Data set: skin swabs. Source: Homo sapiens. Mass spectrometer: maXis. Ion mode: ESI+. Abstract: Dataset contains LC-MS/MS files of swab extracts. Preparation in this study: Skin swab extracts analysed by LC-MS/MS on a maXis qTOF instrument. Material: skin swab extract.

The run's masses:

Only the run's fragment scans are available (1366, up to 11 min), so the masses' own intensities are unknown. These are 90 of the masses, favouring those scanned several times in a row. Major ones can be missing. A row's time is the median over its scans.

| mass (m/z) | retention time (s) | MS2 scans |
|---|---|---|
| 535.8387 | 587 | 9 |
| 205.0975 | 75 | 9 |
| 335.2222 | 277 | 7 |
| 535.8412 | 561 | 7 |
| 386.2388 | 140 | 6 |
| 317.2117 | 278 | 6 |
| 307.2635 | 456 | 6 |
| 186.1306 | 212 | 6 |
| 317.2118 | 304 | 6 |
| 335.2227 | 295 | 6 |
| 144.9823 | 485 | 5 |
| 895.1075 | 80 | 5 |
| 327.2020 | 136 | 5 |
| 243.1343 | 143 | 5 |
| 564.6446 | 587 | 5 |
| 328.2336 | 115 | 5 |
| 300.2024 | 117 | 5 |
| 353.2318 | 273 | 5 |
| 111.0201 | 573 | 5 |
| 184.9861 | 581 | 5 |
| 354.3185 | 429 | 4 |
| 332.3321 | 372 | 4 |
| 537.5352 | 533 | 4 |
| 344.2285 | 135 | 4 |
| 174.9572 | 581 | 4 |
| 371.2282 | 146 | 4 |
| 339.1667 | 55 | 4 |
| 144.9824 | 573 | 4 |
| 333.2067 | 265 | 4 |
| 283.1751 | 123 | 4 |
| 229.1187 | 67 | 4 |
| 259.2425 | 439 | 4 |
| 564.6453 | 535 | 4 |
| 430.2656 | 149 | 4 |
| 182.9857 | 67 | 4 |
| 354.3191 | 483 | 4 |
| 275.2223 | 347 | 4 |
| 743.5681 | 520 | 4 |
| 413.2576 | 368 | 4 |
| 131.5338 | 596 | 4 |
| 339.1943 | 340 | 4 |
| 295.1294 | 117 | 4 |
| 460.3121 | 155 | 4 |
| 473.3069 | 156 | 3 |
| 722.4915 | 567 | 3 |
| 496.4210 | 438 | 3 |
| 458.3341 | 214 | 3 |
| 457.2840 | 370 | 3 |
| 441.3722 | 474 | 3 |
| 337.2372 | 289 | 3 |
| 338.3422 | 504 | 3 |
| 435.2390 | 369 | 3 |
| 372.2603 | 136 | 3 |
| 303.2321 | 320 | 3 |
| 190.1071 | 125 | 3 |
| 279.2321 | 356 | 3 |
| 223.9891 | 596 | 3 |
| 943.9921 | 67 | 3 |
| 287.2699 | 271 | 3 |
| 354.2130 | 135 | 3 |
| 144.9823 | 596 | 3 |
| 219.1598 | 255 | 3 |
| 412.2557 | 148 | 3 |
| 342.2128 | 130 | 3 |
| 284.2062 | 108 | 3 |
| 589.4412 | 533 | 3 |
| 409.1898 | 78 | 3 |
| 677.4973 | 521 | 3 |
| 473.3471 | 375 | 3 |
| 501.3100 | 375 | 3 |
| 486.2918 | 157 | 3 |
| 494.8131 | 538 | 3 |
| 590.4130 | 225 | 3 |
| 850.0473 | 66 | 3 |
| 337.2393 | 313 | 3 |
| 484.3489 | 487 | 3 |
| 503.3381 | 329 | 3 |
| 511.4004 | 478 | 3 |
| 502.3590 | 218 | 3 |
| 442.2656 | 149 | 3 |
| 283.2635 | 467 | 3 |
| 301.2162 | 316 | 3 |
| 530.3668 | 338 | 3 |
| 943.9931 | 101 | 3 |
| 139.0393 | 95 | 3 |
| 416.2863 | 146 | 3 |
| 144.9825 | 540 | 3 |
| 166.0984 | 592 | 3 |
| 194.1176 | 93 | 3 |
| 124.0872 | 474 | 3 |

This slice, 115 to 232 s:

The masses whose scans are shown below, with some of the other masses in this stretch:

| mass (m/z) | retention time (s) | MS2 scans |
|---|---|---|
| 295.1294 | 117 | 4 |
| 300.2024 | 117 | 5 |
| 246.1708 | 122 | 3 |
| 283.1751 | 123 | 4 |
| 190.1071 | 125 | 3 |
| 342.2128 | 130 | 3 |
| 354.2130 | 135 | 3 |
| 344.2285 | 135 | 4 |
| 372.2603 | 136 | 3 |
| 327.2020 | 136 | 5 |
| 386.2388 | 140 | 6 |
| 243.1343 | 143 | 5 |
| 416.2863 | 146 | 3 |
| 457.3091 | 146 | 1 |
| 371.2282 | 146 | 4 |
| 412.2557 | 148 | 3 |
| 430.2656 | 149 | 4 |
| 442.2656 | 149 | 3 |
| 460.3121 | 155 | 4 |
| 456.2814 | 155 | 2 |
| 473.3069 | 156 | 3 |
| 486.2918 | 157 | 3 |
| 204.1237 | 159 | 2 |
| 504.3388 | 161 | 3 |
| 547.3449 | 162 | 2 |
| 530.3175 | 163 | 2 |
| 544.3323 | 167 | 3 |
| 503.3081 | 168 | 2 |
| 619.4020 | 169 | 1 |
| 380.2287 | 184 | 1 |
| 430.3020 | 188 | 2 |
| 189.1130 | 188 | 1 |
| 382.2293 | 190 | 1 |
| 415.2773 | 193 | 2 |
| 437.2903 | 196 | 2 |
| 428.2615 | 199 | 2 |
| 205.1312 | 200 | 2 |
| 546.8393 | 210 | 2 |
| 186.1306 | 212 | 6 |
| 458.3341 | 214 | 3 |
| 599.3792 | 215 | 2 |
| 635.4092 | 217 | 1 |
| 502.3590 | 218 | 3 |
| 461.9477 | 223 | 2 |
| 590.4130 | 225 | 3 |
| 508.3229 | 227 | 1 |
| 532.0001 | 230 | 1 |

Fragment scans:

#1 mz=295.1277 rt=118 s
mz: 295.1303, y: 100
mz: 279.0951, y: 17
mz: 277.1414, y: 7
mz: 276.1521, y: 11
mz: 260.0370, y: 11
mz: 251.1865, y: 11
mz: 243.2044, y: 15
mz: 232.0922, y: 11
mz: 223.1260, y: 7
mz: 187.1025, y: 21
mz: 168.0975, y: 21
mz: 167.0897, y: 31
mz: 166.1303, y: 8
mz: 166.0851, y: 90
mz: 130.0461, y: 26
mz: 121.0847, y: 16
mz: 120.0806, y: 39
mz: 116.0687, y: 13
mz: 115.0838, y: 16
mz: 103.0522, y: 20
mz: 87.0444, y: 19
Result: Ion C14H19N2O5+, likely [M+H]+ of C14H18N2O5; structure open.
Peak assignments:
295.1303 precursor
279.0951 C13H15N2O5+ (CH4 lost)
166.0851 C9H12NO2+
120.0806 C8H10N+
116.0687 C5H10NO2+
103.0522 C8H7+
87.0444 C4H7O2+

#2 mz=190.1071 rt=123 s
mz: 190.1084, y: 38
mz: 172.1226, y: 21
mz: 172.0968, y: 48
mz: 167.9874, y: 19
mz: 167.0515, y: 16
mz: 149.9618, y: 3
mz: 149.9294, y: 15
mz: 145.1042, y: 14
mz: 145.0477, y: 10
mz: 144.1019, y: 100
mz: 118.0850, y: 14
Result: Ion formula C8H16NO4+; adduct and structure open. Class: Carboxylic acids and derivatives.
Peak assignments:
190.1084 precursor
172.0968 C8H14NO3+ (H2O lost)
145.0477 C6H9O4+ (C2H7N lost)
144.1019 C7H14NO2+ (CH2O2 lost)
118.0850 C5H12NO2+ (C3H4O2 lost)

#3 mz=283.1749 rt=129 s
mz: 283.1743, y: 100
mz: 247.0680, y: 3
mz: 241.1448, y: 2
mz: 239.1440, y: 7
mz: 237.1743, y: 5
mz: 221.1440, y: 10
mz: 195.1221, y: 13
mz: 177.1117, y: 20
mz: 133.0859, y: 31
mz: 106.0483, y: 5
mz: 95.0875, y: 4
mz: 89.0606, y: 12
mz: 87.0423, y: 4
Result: [M+H]+ of C12H26O7. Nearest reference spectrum Hexaethylene glycol, OCCOCCOCCOCCOCCOCCO; the fit is partial, so an isomer is as likely. Belongs to Organooxygen compounds.
Peak assignments:
283.1743 precursor
195.1221 C8H19O5+ (C4H8O2 lost)
177.1117 C8H17O4+
133.0859 C6H13O3+
89.0606 C4H9O2+
87.0423 C4H7O2+

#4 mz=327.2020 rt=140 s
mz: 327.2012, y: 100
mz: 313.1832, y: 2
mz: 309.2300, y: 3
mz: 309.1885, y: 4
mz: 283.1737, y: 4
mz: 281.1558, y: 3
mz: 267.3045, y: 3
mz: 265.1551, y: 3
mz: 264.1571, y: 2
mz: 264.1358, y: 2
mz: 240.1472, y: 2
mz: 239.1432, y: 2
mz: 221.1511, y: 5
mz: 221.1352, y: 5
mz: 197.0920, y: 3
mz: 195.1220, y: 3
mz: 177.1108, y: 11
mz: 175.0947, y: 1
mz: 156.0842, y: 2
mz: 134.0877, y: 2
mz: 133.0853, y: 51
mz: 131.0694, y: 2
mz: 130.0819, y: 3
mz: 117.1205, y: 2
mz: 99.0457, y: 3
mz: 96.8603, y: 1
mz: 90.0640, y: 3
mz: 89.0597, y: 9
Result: C14H30O8, seen as [M+H]+; assigned to heptaethylene glycol, OCCOCCOCCOCCOCCOCCOCCO. Class: Organooxygen compounds.
Chance of each structure for C14H30O8 [M+H]+:
0.90 heptaethylene glycol, OCCOCCOCCOCCOCCOCCOCCO
0.10 not listed
Peak assignments:
327.2012 precursor
313.1832 C13H29O8+ (CH2 lost)
309.1885 C14H29O7+ (H2O lost)
283.1737 C12H27O7+ (C2H4O lost)
281.1558 C12H25O7+ (C2H6O lost)
195.1220 C8H19O5+ (piece *OCCOCCOCCOCCO)
177.1108 C8H17O4+ (piece *CCOCCOCCOCCO)
133.0853 C6H13O3+ (piece *CCOCCOCCO)
131.0694 C6H11O3+
99.0457 C5H7O2+
89.0597 C4H9O2+ (piece *CCOCCO)

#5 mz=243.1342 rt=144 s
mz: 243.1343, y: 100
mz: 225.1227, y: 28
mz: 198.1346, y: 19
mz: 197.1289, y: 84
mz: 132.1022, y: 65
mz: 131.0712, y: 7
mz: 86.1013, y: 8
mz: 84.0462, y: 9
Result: Ion C11H19N2O4+, likely [M+H]+ of C11H18N2O4; structure open. Class: Carboxylic acids and derivatives.
Chance of each structure for C11H18N2O4 [M+H]+:
0.43 Pyroglutamylleucine, CC(C)CC(NC(=O)C1CCC(=O)N1)C(=O)O
0.09 PyroglutamylIsoleucine, CCC(C)C(NC(=O)C1CCC(=O)N1)C(=O)O
0.48 not listed
Peak assignments:
243.1343 precursor
225.1227 C11H17N2O3+ (H2O lost)
197.1289 C10H17N2O2+ (CH2O2 lost)
132.1022 C6H14NO2+
131.0712 C6H11O3+

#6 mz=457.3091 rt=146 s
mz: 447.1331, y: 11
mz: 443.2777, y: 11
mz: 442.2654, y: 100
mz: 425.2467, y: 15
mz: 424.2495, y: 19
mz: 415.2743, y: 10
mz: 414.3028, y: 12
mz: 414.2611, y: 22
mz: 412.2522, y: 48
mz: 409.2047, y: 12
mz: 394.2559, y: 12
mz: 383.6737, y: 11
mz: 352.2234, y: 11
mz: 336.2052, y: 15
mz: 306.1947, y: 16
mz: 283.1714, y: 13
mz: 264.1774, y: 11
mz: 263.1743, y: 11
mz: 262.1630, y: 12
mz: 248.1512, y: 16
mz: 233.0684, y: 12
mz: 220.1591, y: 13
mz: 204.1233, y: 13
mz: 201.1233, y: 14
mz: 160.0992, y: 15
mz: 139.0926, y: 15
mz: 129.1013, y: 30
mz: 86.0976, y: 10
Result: Precursor loses HNCO to 414.3028, C2H7N to 412.2522. Fragments with one fitting formula: 86.0976 C5H12N+. No confident formula. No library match.

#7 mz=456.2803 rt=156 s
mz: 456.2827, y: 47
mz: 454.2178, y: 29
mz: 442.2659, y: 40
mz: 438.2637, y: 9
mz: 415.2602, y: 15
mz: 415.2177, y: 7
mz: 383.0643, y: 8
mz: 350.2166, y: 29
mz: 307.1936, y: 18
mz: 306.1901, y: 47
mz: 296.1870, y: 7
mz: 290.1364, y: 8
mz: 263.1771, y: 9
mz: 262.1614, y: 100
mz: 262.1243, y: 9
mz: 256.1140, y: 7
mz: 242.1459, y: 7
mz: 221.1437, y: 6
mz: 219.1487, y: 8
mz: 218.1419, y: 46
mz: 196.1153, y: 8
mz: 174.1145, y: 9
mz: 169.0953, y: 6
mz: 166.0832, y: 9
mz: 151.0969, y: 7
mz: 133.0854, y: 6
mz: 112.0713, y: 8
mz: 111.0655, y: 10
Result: Ion formula C20H42NO10+; adduct and structure open. This ion alone may not settle the call.
Peak assignments:
456.2827 precursor
442.2659 C19H40NO10+ (CH2 lost)
350.2166 C16H32NO7+
306.1901 C14H28NO6+
262.1614 C12H24NO5+
151.0969 C6H15O4+
133.0854 C6H13O3+

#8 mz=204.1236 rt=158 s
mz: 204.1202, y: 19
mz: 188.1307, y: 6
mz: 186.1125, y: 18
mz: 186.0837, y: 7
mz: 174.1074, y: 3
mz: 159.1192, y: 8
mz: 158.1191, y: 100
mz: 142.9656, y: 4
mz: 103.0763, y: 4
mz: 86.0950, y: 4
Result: Ion formula C9H18NO4+; adduct and structure open. Class: Carboxylic acids and derivatives.
Peak assignments:
186.1125 C9H16NO3+ (H2O lost)
158.1191 C8H16NO2+ (CH2O2 lost)
103.0763 C5H11O2+

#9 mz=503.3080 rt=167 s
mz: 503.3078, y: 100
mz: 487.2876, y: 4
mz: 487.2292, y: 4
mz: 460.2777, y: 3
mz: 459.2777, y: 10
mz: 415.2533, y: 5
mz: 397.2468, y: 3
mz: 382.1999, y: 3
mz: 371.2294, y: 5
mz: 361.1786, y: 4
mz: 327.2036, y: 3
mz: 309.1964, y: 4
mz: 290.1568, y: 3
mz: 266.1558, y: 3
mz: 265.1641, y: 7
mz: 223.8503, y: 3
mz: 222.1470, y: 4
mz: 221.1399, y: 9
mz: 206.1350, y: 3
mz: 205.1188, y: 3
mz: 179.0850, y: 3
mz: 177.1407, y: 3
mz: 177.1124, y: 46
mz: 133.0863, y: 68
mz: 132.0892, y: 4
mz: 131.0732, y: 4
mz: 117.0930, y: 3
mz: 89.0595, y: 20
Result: Ion formula C22H47O12+; adduct and structure open. Class: Organooxygen compounds.
Peak assignments:
503.3078 precursor
459.2777 C20H43O11+ (C2H4O lost)
415.2533 C18H39O10+ (C4H8O2 lost)
397.2468 C18H37O9+
371.2294 C16H35O9+
327.2036 C14H31O8+
265.1641 C12H25O6+
221.1399 C10H21O5+
179.0850 C14H11+
177.1124 C8H17O4+
133.0863 C6H13O3+
89.0595 C4H9O2+

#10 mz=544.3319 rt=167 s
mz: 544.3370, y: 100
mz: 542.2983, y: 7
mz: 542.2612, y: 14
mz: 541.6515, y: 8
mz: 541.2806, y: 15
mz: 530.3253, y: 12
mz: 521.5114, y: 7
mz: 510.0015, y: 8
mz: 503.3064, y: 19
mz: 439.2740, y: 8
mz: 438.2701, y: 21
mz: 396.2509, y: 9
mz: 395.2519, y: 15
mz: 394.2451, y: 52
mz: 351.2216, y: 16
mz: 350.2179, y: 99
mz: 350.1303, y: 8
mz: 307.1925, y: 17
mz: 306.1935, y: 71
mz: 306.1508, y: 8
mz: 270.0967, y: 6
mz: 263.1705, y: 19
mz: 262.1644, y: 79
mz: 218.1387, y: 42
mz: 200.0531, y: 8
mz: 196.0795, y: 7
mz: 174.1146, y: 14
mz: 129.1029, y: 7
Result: Ion formula C24H50NO12+; adduct and structure open. This ion alone may not settle the call.
Peak assignments:
544.3370 precursor
503.3064 C22H47O12+ (C2H3N lost)
438.2701 C20H40NO9+
394.2451 C18H36NO8+
350.2179 C16H32NO7+
350.1303 C10H24NO12+
306.1935 C14H28NO6+
270.0967 C12H16NO6+
262.1644 C12H24NO5+
218.1387 C10H20NO4+
196.0795 C6H14NO6+

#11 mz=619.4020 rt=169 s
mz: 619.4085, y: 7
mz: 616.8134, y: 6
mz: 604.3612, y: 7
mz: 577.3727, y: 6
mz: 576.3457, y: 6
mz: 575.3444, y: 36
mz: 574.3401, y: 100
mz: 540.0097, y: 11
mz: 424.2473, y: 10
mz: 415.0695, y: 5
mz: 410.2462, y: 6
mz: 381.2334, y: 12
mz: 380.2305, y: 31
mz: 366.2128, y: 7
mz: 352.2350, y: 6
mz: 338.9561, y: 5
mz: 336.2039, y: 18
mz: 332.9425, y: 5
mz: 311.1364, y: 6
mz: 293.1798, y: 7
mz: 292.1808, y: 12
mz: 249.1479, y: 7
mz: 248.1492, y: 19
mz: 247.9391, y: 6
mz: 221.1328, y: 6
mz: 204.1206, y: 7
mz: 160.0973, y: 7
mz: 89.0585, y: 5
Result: Precursor loses C2H7N to 574.3401. Fragments with one fitting formula: 89.0585 C4H9O2+. No confident formula. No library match.

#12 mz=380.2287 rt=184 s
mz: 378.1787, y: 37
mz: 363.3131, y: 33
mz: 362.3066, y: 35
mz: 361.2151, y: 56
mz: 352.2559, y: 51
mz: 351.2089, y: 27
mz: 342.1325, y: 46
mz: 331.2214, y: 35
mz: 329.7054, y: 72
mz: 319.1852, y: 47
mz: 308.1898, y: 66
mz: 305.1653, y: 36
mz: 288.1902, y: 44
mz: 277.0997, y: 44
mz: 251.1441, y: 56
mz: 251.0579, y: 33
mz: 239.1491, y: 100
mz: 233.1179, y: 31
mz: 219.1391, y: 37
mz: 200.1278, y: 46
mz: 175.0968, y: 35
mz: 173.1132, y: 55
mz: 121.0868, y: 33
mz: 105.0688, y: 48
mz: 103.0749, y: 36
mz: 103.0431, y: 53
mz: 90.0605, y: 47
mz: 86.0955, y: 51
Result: Fragments with one fitting formula: 86.0955 C5H12N+. No confident formula. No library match.

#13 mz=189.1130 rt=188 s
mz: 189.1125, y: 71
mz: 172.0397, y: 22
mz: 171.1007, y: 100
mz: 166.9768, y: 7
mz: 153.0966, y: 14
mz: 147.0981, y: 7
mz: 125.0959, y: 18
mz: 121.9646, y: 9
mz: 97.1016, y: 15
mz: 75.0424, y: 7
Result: Ion C9H17O4+, likely [M+H]+ of C9H16O4; structure open.
Chance of each structure for C9H16O4 [M+H]+:
0.23 Azelaic acid, O=C(O)CCCCCCCC(=O)O
0.77 not listed
Peak assignments:
189.1125 precursor
171.1007 C9H15O3+ (H2O lost)
125.0959 C8H13O+ (CH2O2 + H2O lost)
97.1016 C7H13+ (C2H4O4 lost)
75.0424 C3H7O2+

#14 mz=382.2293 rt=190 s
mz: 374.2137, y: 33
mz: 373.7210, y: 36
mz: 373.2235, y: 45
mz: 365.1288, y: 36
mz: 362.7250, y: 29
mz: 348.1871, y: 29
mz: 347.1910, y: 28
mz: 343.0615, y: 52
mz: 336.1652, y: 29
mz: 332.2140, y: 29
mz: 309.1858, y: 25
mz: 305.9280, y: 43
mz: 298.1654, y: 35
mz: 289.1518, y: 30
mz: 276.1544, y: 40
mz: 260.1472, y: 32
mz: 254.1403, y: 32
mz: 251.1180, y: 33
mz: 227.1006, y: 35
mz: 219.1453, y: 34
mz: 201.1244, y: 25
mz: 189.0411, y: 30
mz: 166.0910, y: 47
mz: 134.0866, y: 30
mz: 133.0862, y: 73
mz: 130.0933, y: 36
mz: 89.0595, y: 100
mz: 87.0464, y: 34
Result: Precursor loses H2O + NH3 to 347.1910. Fragments with one fitting formula: 89.0595 C4H9O2+. No confident formula. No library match.

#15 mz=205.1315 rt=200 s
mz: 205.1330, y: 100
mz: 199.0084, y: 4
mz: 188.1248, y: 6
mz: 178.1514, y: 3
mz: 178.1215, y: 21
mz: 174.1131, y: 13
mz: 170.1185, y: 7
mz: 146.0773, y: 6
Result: Ion C10H18N2NaO+, likely [M+Na]+ of C10H18N2O; structure open. This ion alone may not settle the call.
Peak assignments:
205.1330 precursor
178.1215 C9H17NNaO+ (HCN lost)

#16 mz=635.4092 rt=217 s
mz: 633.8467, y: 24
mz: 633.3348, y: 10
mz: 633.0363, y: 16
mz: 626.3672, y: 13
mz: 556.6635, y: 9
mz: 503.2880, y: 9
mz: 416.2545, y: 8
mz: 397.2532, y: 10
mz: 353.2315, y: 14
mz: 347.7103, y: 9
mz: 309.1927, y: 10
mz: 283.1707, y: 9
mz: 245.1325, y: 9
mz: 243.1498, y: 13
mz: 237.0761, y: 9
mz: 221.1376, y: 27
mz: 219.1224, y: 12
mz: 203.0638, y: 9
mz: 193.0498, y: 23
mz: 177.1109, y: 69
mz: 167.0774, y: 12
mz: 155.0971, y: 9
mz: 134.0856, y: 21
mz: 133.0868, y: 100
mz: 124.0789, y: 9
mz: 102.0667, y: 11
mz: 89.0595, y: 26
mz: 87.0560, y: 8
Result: Fragments with one fitting formula: 89.0595 C4H9O2+, 87.0560 C3H7N2O+. No confident formula. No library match.

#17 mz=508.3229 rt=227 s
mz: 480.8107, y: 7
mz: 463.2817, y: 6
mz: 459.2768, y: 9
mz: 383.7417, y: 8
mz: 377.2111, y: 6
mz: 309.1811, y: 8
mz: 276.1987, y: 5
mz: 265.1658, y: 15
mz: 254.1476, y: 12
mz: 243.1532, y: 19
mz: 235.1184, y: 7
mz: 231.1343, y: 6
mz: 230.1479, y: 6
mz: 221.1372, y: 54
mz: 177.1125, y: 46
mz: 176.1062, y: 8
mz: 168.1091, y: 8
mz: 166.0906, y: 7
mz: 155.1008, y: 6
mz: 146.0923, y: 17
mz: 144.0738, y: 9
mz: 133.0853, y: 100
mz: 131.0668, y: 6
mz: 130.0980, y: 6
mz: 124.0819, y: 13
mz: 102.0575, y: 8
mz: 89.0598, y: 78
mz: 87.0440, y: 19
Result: Fragments with one fitting formula: 89.0598 C4H9O2+, 87.0440 C4H7O2+. No confident formula. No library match.

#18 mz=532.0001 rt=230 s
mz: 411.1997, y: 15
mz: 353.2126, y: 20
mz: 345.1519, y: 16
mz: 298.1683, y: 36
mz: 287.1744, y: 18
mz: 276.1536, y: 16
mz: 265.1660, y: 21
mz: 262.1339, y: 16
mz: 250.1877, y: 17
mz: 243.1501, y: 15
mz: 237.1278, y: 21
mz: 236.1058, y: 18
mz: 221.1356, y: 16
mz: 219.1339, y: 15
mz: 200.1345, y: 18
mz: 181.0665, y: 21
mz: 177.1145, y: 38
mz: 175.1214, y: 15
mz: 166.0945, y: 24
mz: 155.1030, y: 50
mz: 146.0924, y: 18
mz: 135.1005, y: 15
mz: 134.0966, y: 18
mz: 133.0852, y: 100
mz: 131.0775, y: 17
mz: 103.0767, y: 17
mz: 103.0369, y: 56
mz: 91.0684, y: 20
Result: Fragments with one fitting formula: 135.1005 C6H15O3+, 103.0369 C4H7O3+. No confident formula. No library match.

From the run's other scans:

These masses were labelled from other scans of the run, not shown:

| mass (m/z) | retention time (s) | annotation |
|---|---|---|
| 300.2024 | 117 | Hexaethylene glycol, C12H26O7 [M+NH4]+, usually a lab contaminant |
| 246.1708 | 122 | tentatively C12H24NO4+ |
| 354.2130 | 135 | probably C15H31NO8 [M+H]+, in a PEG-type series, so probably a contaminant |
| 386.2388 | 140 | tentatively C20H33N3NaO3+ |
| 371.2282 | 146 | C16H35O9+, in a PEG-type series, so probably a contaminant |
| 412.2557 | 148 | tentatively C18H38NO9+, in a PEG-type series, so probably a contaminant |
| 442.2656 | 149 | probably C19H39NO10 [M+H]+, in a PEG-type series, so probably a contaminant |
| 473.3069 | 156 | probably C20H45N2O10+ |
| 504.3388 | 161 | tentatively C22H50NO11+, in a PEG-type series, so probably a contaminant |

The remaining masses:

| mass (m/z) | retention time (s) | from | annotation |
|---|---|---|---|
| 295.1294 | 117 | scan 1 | probably C14H18N2O5 [M+H]+ |
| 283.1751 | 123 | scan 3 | tentatively Hexaethylene glycol or an isomer, C12H26O7 [M+H]+, usually a lab contaminant |
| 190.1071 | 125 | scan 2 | C8H16NO4+ |
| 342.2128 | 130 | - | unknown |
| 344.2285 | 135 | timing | probably [M+NH4]+ of the molecule that gives 327.2020 (heptaethylene glycol), usually a lab contaminant |
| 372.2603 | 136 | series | likely an ethoxylated polymer, in a series 44.026 Da apart in neutral mass |
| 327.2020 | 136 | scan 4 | heptaethylene glycol, C14H30O8 [M+H]+, usually a lab contaminant |
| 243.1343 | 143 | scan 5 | probably C11H18N2O4 [M+H]+ |
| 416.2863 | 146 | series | likely an ethoxylated polymer, in a series 44.026 Da apart in neutral mass |
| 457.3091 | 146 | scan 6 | unknown |
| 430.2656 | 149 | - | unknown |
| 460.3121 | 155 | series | likely an ethoxylated polymer, in a series 44.026 Da apart in neutral mass |
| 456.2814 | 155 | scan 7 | probably C20H42NO10+, in a PEG-type series, so probably a contaminant |
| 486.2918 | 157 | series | likely an ethoxylated polymer, in a series 44.026 Da apart in neutral mass |
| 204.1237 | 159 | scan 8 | C9H18NO4+ |
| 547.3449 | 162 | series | likely an ethoxylated polymer, in a series 44.026 Da apart in neutral mass |
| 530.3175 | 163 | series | likely an ethoxylated polymer, in a series 44.026 Da apart in neutral mass |
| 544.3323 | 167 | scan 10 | probably C24H50NO12+, in a PEG-type series, so probably a contaminant |
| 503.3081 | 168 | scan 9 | C22H47O12+, in a PEG-type series, so probably a contaminant |
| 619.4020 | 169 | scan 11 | unknown |
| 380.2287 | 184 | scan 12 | unknown |
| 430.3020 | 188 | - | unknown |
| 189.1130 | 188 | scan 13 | probably C9H16O4 [M+H]+ |
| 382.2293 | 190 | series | likely an ethoxylated polymer, in a series 44.026 Da apart in neutral mass |
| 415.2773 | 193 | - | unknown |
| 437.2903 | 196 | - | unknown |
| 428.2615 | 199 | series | likely an ethoxylated polymer, in a series 44.026 Da apart in neutral mass |
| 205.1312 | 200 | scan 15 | probably C10H18N2O [M+Na]+ |
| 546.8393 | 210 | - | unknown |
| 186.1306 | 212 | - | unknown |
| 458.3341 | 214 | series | likely an ethoxylated polymer, in a series 44.026 Da apart in neutral mass |
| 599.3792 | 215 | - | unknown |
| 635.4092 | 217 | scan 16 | unknown |
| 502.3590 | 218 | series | likely an ethoxylated polymer, in a series 44.026 Da apart in neutral mass |
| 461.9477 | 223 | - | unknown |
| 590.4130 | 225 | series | likely an ethoxylated polymer, in a series 44.026 Da apart in neutral mass |
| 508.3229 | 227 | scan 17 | unknown |
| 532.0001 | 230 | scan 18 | unknown |

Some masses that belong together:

- At 136 s, 2 masses probably come from one molecule, heptaethylene glycol (C14H30O8), usually a lab contaminant: 327.2020 [M+H]+ and 344.2285 [M+NH4]+.